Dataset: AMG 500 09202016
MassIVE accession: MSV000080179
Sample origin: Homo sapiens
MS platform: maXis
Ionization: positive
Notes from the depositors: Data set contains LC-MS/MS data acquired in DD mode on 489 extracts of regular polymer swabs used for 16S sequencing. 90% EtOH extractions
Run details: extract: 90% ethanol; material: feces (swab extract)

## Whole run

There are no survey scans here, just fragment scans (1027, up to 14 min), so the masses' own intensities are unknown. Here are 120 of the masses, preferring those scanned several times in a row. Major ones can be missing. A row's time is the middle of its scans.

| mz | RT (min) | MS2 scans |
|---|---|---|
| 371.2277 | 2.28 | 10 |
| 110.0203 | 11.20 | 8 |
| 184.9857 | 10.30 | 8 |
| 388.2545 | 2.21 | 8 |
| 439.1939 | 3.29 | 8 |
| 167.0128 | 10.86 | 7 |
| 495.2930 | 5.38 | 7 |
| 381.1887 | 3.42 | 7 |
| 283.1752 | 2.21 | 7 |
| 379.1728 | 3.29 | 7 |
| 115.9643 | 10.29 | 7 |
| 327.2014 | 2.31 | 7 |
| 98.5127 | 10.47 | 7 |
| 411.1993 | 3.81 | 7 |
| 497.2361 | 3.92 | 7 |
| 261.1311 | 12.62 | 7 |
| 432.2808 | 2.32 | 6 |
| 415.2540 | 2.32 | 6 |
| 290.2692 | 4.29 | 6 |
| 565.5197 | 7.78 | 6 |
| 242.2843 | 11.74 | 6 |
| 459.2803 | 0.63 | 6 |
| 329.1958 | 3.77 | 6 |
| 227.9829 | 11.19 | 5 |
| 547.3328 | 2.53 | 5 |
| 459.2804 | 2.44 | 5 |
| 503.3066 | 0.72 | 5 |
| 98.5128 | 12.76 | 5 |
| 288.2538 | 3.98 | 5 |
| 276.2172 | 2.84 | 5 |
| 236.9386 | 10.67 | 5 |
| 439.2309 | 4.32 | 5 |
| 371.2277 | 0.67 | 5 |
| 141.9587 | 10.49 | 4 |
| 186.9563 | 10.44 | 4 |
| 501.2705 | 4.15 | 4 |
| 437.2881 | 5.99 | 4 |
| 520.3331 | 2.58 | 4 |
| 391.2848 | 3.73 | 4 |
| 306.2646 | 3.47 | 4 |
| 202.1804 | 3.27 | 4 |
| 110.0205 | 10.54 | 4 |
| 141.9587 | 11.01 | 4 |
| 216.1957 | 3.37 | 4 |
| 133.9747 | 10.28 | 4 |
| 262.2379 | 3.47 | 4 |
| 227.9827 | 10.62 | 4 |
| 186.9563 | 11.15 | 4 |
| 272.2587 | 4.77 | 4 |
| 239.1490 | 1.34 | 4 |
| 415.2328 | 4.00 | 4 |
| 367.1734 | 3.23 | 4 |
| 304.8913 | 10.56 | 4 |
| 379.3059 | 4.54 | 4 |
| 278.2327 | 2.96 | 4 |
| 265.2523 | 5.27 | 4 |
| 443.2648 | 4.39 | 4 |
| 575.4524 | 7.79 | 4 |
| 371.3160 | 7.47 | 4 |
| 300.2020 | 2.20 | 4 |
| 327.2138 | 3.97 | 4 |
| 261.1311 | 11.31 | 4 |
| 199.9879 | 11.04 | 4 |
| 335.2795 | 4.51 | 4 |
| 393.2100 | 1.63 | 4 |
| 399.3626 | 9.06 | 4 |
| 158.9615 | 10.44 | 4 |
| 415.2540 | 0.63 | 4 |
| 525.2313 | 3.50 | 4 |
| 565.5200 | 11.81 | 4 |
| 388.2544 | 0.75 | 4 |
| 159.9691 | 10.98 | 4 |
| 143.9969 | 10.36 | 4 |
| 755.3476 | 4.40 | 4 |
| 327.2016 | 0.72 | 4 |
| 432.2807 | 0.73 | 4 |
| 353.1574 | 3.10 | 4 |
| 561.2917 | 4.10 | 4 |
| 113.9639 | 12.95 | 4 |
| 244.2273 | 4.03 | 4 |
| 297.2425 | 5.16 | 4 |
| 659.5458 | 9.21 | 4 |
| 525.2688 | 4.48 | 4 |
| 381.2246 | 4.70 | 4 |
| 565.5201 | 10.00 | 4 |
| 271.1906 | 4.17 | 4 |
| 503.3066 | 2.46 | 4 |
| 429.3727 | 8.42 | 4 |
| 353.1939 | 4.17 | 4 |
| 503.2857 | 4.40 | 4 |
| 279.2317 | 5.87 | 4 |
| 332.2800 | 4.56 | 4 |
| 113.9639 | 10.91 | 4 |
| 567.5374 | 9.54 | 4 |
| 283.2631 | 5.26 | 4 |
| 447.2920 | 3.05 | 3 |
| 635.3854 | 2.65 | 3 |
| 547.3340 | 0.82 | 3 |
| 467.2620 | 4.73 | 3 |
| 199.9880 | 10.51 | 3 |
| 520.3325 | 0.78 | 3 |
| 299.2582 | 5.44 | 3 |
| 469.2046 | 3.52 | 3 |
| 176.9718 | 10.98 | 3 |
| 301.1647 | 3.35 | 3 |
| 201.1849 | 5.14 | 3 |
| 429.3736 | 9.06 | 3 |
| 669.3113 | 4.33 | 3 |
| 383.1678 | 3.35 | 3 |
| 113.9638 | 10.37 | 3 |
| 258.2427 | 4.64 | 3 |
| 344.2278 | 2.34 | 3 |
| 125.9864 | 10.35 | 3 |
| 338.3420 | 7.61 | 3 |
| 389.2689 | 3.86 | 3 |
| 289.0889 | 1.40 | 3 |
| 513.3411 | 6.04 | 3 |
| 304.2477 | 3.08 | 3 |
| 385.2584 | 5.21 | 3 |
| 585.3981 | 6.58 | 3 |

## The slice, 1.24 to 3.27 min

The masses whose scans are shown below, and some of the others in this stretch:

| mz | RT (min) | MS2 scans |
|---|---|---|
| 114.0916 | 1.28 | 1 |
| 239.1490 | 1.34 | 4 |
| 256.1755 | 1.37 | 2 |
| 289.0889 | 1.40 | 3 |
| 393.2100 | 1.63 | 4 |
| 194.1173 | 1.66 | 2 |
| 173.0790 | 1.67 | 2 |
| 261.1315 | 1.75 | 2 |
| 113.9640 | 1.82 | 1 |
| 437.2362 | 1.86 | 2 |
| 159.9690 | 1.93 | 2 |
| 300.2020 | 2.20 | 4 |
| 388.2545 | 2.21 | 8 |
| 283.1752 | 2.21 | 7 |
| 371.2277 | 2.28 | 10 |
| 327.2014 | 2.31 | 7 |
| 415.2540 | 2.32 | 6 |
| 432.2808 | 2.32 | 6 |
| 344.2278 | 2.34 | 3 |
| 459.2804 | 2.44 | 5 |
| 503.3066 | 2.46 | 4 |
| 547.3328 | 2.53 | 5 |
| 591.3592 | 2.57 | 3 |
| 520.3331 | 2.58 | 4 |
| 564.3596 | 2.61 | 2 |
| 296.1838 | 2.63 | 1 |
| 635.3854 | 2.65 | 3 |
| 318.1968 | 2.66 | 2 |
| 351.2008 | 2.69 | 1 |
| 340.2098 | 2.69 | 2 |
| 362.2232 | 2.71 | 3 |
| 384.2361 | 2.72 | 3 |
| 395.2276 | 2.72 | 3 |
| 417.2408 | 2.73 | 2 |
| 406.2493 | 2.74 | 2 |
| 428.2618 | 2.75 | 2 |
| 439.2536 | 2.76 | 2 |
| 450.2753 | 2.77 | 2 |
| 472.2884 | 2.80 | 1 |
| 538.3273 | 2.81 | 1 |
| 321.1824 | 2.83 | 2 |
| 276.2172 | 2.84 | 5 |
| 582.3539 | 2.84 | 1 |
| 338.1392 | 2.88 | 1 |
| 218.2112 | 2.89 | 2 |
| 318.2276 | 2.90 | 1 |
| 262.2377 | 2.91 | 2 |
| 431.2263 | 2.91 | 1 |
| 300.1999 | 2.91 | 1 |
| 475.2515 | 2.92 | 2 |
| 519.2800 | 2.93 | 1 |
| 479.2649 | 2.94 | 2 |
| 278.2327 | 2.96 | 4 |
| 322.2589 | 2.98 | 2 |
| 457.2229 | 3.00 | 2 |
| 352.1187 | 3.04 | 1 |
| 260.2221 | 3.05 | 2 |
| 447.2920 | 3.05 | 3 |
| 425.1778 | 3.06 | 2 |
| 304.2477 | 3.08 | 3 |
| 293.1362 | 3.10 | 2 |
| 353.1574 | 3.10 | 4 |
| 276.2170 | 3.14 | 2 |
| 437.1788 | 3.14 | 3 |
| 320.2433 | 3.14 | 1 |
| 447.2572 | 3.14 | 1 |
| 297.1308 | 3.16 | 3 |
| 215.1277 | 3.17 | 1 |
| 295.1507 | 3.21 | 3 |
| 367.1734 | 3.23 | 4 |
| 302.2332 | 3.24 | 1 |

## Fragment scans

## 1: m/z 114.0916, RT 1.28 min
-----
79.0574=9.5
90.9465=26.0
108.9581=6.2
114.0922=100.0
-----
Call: Ion formula probably C6H12NO+. The call may need more than this one scan.

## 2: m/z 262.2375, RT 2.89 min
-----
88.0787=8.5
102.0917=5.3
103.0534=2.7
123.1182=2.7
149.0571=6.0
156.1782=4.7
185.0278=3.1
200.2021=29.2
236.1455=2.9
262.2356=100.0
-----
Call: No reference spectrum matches. Formula candidates: C14H32NO3+, score 0.60. If C14H32NO3+: assigned ions: 200.2021 C12H26NO+, 102.0917 C5H12NO+.

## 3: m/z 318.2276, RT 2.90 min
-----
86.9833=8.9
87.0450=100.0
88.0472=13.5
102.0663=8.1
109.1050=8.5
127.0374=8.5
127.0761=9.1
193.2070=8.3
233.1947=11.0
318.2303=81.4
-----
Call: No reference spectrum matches. Formula candidates: C16H32NO5+, score 0.19. Fragments with one fitting formula: 127.0761 C7H11O2+, 87.0450 C4H7O2+.

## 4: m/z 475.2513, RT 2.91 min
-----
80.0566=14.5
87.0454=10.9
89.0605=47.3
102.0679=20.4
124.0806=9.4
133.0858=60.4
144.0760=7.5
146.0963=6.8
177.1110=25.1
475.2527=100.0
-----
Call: C21H40NaO10+; most likely C21H40O10 as [M+Na]+. No structure assigned. Another ion of the same compound would help confirm this. Estimated probability 0.70.
Annotated peaks:
  89.0605: C4H9O2+
  133.0858: C6H13O3+

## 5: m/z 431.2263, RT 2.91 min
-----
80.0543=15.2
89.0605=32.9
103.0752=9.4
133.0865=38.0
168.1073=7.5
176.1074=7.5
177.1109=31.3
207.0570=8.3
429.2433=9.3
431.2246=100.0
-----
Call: Ion formula probably C19H36NaO9+. Another ion of the same compound would help confirm this.

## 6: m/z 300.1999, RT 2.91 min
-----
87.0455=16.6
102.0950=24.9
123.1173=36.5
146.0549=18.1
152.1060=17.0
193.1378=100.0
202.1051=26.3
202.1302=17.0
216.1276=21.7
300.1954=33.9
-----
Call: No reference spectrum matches. No formula scored well. Fragments with one fitting formula: 123.1173 C9H15+.

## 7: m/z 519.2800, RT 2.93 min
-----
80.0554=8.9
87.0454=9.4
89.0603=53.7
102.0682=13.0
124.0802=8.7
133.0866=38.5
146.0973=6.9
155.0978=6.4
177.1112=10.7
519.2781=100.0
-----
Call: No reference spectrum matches. No formula scored well. Fragments with one fitting formula: 146.0973 C10H12N+, 133.0866 C6H13O3+, 89.0603 C4H9O2+.

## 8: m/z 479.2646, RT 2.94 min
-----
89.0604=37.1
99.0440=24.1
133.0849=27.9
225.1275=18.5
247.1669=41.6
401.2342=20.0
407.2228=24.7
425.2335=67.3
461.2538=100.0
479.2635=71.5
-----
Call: C26H39O8+; most likely C26H38O8 as [M+H]+. No structure assigned. Estimated probability 0.85.
Annotated peaks:
  89.0604: C4H9O2+
  99.0440: C5H7O2+
  225.1275: C16H17O+
  401.2342: C24H33O5+ loss of C2H6O3
  407.2228: C26H31O4+
  425.2335: C26H33O5+ loss of 3 H2O
  461.2538: C26H37O7+ loss of H2O
  479.2635: C26H39O8+ precursor

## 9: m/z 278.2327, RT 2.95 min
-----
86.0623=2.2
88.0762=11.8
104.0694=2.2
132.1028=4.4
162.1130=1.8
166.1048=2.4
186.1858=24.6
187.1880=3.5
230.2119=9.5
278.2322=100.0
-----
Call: C14H32NO4+; most likely C14H31NO4 as [M+H]+. No structure assigned. Estimated probability 0.73.
Annotated peaks:
  88.0762: C4H10NO+
  132.1028: C6H14NO2+
  162.1130: C7H16NO3+
  186.1858: C11H24NO+ loss of C3H8O3
  230.2119: C13H28NO2+ loss of CH4O2
Structure candidates for C14H31NO4 [M+H]+, most likely first:
  0.22 3-[2,3-dihydroxypropyl(octyl)amino]propane-1,2-diol, CCCCCCCCN(CC(O)CO)CC(O)CO
  0.14 CCCCCCCC[N+]([O-])(CCO)CCOCCO (in silico)
  0.64 not listed

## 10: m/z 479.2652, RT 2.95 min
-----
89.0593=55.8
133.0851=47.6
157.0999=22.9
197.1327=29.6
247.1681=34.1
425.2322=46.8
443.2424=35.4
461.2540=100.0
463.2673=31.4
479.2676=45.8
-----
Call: Ion formula probably C26H39O8+. Estimated probability 0.84.
Annotated peaks:
  89.0593: C4H9O2+
  133.0851: C6H13O3+
  197.1327: C15H17+
  247.1681: C16H23O2+
  425.2322: C26H33O5+ loss of 3 H2O
  443.2424: C26H35O6+ loss of 2 H2O
  461.2540: C26H37O7+ loss of H2O
  479.2676: C26H39O8+ precursor

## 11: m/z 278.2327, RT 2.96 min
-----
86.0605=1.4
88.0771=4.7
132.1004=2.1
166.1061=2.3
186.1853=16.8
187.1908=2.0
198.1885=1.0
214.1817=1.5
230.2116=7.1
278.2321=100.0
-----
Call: Ion formula C14H32NO4+; adduct and structure open. This scan alone may not settle the call. Estimated probability 0.95.
Annotated peaks:
  86.0605: C4H8NO+
  186.1853: C11H24NO+ loss of C3H8O3
  214.1817: C12H24NO2+
  230.2116: C13H28NO2+ loss of CH4O2
  278.2321: C14H32NO4+ precursor
Structure candidates for C14H31NO4 [M+H]+, most likely first:
  0.18 3-[2,3-dihydroxypropyl(octyl)amino]propane-1,2-diol, CCCCCCCCN(CC(O)CO)CC(O)CO
  0.12 CCCCCCCC[N+]([O-])(CCO)CCOCCO (in silico)
  0.70 not listed

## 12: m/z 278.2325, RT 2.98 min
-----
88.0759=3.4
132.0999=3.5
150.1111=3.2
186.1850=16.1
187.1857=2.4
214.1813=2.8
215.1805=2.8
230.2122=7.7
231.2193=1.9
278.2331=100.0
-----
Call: Ion formula probably C14H32NO4+. Estimated probability 0.59.
Annotated peaks:
  88.0759: C4H10NO+
  186.1850: C11H24NO+ loss of C3H8O3
  214.1813: C12H24NO2+
  230.2122: C13H28NO2+ loss of CH4O2
  278.2331: C14H32NO4+ precursor

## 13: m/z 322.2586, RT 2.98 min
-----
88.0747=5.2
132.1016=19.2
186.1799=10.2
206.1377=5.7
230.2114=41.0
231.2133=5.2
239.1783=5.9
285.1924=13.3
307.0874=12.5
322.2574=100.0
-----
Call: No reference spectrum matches. No formula scored well. Fragments with one fitting formula: 88.0747 C4H10NO+.

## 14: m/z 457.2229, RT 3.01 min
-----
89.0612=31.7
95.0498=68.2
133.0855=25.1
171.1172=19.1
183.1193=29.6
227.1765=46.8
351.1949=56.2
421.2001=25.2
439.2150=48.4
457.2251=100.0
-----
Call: Ion formula probably C26H33O7+.

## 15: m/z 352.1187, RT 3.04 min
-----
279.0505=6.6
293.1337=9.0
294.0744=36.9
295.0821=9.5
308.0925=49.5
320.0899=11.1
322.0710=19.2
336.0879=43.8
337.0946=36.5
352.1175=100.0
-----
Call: C20H18NO5+; most likely C20H17NO5 as [M+H]+. No structure assigned. Estimated probability 0.86.
Annotated peaks:
  294.0744: C17H12NO4+ loss of C3H6O
  308.0925: C18H14NO4+ loss of C2H4O
  320.0899: C19H14NO4+ loss of CH4O
  322.0710: C18H12NO5+ loss of C2H6
  336.0879: C19H14NO5+ loss of CH4
  337.0946: C19H15NO5+•
  352.1175: C20H18NO5+ precursor

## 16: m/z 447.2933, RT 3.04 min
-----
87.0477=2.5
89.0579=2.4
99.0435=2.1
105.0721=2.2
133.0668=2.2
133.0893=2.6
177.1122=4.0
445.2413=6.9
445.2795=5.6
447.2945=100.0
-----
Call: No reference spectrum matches. No formula scored well.

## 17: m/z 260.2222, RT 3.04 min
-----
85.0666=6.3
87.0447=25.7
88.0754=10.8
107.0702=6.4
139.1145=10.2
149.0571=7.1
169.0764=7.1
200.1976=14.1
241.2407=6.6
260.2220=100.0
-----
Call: Ion formula probably C14H30NO3+.

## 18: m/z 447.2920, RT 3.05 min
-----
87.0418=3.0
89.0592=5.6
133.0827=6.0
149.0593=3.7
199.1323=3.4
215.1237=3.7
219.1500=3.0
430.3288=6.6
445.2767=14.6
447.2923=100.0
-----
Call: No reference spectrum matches. No formula scored well. Fragments with one fitting formula: 89.0592 C4H9O2+.

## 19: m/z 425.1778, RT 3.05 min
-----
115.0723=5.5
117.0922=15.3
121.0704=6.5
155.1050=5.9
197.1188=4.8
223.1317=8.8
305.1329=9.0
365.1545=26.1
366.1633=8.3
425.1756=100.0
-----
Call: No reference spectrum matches. No formula scored well. Fragments with one fitting formula: 117.0922 C6H13O2+.

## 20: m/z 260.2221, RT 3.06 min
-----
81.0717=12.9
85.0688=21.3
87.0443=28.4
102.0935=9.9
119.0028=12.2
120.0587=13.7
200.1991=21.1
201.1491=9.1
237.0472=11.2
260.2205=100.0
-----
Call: C14H30NO3+; most likely C14H29NO3 as [M+H]+. No structure assigned.

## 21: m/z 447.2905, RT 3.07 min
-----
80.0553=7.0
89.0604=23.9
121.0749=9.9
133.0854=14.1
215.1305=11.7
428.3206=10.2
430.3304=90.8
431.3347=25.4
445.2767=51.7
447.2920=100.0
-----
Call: Ion formula probably C21H44NaO8+. Another ion of the same compound would help confirm this.

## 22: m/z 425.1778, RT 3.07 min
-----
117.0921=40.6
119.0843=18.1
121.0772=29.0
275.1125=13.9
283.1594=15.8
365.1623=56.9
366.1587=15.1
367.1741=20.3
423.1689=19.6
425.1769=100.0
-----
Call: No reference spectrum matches. No formula scored well. Fragments with one fitting formula: 117.0921 C6H13O2+.

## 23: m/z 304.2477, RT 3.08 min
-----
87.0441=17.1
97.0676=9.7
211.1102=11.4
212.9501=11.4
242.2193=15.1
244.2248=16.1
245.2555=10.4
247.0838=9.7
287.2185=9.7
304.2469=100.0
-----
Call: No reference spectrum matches. No formula scored well. Fragments with one fitting formula: 87.0441 C4H7O2+.

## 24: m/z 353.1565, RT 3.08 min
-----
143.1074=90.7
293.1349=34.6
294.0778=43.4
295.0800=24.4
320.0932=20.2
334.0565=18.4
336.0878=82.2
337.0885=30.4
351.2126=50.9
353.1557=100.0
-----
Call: Ion formula probably C16H26NaO7+. This scan alone may not settle the call.

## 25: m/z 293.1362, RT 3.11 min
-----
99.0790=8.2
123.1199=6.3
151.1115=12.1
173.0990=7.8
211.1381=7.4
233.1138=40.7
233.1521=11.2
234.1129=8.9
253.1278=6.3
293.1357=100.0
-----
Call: Ion formula probably C14H22NaO5+.

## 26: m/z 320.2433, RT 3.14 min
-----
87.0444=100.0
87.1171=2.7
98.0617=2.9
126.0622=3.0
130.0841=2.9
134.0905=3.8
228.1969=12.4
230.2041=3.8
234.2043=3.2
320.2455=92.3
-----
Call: Ion formula probably C16H34NO5+. Another ion of the same compound would help confirm this. Estimated probability 0.81.
Annotated peaks:
  87.0444: C4H7O2+
  228.1969: C13H26NO2+ loss of C3H8O3
  320.2455: C16H34NO5+ precursor

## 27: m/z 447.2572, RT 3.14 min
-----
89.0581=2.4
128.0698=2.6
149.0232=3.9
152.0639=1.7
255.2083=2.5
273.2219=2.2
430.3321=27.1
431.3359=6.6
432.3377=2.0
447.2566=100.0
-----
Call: Ion formula probably C20H40NaO9+. Another ion of the same compound would help confirm this.

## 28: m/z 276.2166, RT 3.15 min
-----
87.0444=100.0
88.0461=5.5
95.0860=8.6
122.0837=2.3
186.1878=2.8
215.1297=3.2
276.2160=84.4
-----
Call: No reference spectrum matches. Formula candidates: C14H30NO4+, score 0.67. If C14H30NO4+: assigned ions: 95.0860 C7H11+, 87.0444 C4H7O2+.

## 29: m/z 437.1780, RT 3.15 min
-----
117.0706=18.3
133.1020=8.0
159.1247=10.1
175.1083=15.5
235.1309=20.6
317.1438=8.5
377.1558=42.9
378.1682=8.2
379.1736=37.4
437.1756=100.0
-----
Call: Ion formula probably C20H30NaO9+. Estimated probability 0.83.
Annotated peaks:
  117.0706: C9H9+
  133.1020: C10H13+
  235.1309: C12H20NaO3+
  377.1558: C18H26NaO7+ loss of C2H4O2
  378.1682: C20H26O7+•
  437.1756: C20H30NaO9+ precursor

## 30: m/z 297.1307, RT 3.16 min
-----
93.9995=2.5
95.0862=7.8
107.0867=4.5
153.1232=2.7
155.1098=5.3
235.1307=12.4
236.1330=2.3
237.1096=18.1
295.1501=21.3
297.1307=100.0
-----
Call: Ion formula probably C13H22NaO6+.

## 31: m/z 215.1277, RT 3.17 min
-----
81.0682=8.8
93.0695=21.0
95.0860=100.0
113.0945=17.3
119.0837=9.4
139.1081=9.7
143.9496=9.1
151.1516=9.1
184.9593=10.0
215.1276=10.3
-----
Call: Ion formula probably C11H19O4+. Estimated probability 0.79.
Annotated peaks:
  93.0695: C7H9+
  95.0860: C7H11+
  215.1276: C11H19O4+ precursor
Structure candidates for C11H18O4 [M+H]+, most likely first:
  0.11 [2-(1-acetyloxyethyl)cyclopentyl] acetate, CC(=O)OC(C)C1CCCC1OC(C)=O
  0.04 [(1S,2R)-2-acetyloxy-2-methylcyclohexyl] acetate, CC(=O)OC1CCCCC1(C)OC(C)=O
  0.04 (2-acetyloxy-4-methylcyclohexyl) acetate, CC(=O)OC1CCC(C)CC1OC(C)=O
  0.81 not listed

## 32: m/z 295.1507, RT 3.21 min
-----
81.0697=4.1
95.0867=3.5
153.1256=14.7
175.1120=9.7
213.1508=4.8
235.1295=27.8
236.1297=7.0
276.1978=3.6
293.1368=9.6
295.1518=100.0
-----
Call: Ion formula probably C14H24NaO5+. Estimated probability 0.59.
Annotated peaks:
  81.0697: C6H9+
  95.0867: C7H11+
  153.1256: C8H18NaO+
  175.1120: C12H15O+
  235.1295: C12H20NaO3+ loss of C2H4O2
  295.1518: C14H24NaO5+ precursor
Structure candidates for C14H24O5 [M+Na]+, most likely first:
  0.20 CC(=O)OC1CC(C(C)(C)O)C(OC(C)=O)CC1C
  0.80 not listed

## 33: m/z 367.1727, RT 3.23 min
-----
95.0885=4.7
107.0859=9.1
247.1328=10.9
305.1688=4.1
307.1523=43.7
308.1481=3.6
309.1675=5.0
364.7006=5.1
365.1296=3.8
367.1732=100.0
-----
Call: Ion formula probably C17H28NaO7+. Estimated probability 0.83.
Annotated peaks:
  107.0859: C8H11+
  247.1328: C15H19O3+
  307.1523: C15H24NaO5+ loss of C2H4O2
  309.1675: C15H26NaO5+ loss of C2H2O2
  367.1732: C17H28NaO7+ precursor

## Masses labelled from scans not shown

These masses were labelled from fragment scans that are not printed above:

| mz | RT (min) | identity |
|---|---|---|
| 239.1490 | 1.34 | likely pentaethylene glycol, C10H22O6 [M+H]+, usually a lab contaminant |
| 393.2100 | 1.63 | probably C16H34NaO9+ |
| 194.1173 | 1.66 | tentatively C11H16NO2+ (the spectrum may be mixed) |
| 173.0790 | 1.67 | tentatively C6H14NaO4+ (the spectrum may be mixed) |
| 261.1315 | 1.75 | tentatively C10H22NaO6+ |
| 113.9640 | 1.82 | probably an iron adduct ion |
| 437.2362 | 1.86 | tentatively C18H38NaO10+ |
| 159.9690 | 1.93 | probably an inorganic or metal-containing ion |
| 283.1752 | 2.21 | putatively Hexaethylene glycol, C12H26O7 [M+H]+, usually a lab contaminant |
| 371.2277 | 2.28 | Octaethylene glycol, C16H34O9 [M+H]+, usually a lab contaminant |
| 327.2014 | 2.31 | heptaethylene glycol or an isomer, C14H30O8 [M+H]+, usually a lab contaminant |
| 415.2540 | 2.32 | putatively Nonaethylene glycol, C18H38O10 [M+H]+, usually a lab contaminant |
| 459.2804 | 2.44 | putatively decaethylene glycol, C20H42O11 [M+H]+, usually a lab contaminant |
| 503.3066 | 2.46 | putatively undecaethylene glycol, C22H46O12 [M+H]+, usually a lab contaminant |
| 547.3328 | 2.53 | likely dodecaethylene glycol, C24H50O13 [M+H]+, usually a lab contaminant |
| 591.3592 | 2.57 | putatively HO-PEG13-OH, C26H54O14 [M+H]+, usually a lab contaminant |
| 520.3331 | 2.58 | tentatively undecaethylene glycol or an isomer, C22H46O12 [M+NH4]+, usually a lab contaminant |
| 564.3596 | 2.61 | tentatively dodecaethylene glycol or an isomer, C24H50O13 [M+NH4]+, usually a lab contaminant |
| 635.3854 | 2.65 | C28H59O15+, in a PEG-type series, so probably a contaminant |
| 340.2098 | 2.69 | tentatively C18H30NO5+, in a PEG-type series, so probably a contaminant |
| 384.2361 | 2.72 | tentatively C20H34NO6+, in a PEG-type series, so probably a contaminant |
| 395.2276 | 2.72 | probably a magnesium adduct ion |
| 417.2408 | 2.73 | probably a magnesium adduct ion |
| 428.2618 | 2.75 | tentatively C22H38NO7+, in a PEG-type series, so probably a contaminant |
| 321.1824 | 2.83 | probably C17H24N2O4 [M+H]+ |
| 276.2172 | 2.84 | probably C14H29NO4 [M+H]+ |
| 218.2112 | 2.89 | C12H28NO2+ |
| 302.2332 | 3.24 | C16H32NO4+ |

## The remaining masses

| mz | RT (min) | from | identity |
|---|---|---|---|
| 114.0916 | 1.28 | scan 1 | tentatively C6H12NO+ |
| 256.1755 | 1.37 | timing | probably [M+NH4]+ of the molecule that gives 239.1490 (likely pentaethylene glycol), usually a lab contaminant |
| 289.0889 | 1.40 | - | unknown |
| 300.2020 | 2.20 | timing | probably [M+NH4]+ of the molecule that gives 283.1752 (putatively Hexaethylene glycol), usually a lab contaminant |
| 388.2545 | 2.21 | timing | probably [M+NH4]+ of the molecule that gives 371.2277 (Octaethylene glycol), usually a lab contaminant |
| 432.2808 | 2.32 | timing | probably [M+NH4]+ of the molecule that gives 415.2540 (putatively Nonaethylene glycol), usually a lab contaminant |
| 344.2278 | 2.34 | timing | probably [M+NH4]+ of the molecule that gives 327.2014 (heptaethylene glycol or an isomer), usually a lab contaminant |
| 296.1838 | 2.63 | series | probably a PEG-type polymer or detergent, one of a series 44.026 Da apart in neutral mass |
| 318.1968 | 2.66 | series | probably a PEG-type polymer or detergent, one of a series 44.026 Da apart in neutral mass |
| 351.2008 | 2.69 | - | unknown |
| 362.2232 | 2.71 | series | probably a PEG-type polymer or detergent, one of a series 44.026 Da apart in neutral mass |
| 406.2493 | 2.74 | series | probably a PEG-type polymer or detergent, one of a series 44.026 Da apart in neutral mass |
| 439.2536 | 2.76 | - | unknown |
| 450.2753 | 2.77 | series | probably a PEG-type polymer or detergent, one of a series 44.026 Da apart in neutral mass |
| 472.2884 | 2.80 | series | probably a PEG-type polymer or detergent, one of a series 44.026 Da apart in neutral mass |
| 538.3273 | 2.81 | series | probably a PEG-type polymer or detergent, one of a series 44.026 Da apart in neutral mass |
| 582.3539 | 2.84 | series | probably a PEG-type polymer or detergent, one of a series 44.026 Da apart in neutral mass |
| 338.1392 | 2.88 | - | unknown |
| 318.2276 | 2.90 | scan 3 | unknown |
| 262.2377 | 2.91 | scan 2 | unknown |
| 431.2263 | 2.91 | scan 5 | tentatively C19H36NaO9+ |
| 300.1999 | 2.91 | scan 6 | unknown |
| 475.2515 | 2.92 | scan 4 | probably C21H40O10 [M+Na]+ |
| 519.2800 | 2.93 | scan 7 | unknown |
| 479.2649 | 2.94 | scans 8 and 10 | probably C26H38O8 [M+H]+ |
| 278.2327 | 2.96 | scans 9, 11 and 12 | probably C14H31NO4 [M+H]+ |
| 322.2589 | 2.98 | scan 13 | unknown |
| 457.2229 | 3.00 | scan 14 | tentatively C26H33O7+ |
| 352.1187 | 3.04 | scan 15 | probably C20H17NO5 [M+H]+ |
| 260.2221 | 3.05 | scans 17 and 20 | probably C14H29NO3 [M+H]+ |
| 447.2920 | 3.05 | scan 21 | tentatively C21H44NaO8+ |
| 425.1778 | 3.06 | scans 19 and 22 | unknown |
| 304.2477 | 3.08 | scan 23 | unknown |
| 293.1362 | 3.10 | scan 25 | tentatively C14H22NaO5+ |
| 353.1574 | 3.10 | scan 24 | tentatively C16H26NaO7+ |
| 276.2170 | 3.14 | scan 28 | unknown |
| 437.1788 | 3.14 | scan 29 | tentatively C20H30NaO9+ |
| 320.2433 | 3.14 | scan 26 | tentatively C16H34NO5+ |
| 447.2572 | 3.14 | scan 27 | tentatively C20H40NaO9+ |
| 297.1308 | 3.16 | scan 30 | tentatively C13H22NaO6+ |
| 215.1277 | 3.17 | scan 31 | tentatively C11H19O4+ |
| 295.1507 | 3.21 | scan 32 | tentatively C14H24NaO5+ |
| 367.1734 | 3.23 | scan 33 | tentatively C17H28NaO7+ |

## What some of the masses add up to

- At 1.34 min, 2 masses probably come from one molecule, likely pentaethylene glycol (C10H22O6), usually a lab contaminant: 239.1490 [M+H]+ and 256.1755 [M+NH4]+.
- At 2.21 min, 2 masses probably come from one molecule, putatively Hexaethylene glycol (C12H26O7), usually a lab contaminant: 283.1752 [M+H]+ and 300.2020 [M+NH4]+.
- At 2.28 min, 2 masses probably come from one molecule, Octaethylene glycol (C16H34O9), usually a lab contaminant: 371.2277 [M+H]+ and 388.2545 [M+NH4]+.
- At 2.31 min, 2 masses probably come from one molecule, heptaethylene glycol or an isomer (C14H30O8), usually a lab contaminant: 327.2014 [M+H]+ and 344.2278 [M+NH4]+.
- At 2.32 min, 2 masses probably come from one molecule, putatively Nonaethylene glycol (C18H38O10), usually a lab contaminant: 415.2540 [M+H]+ and 432.2808 [M+NH4]+.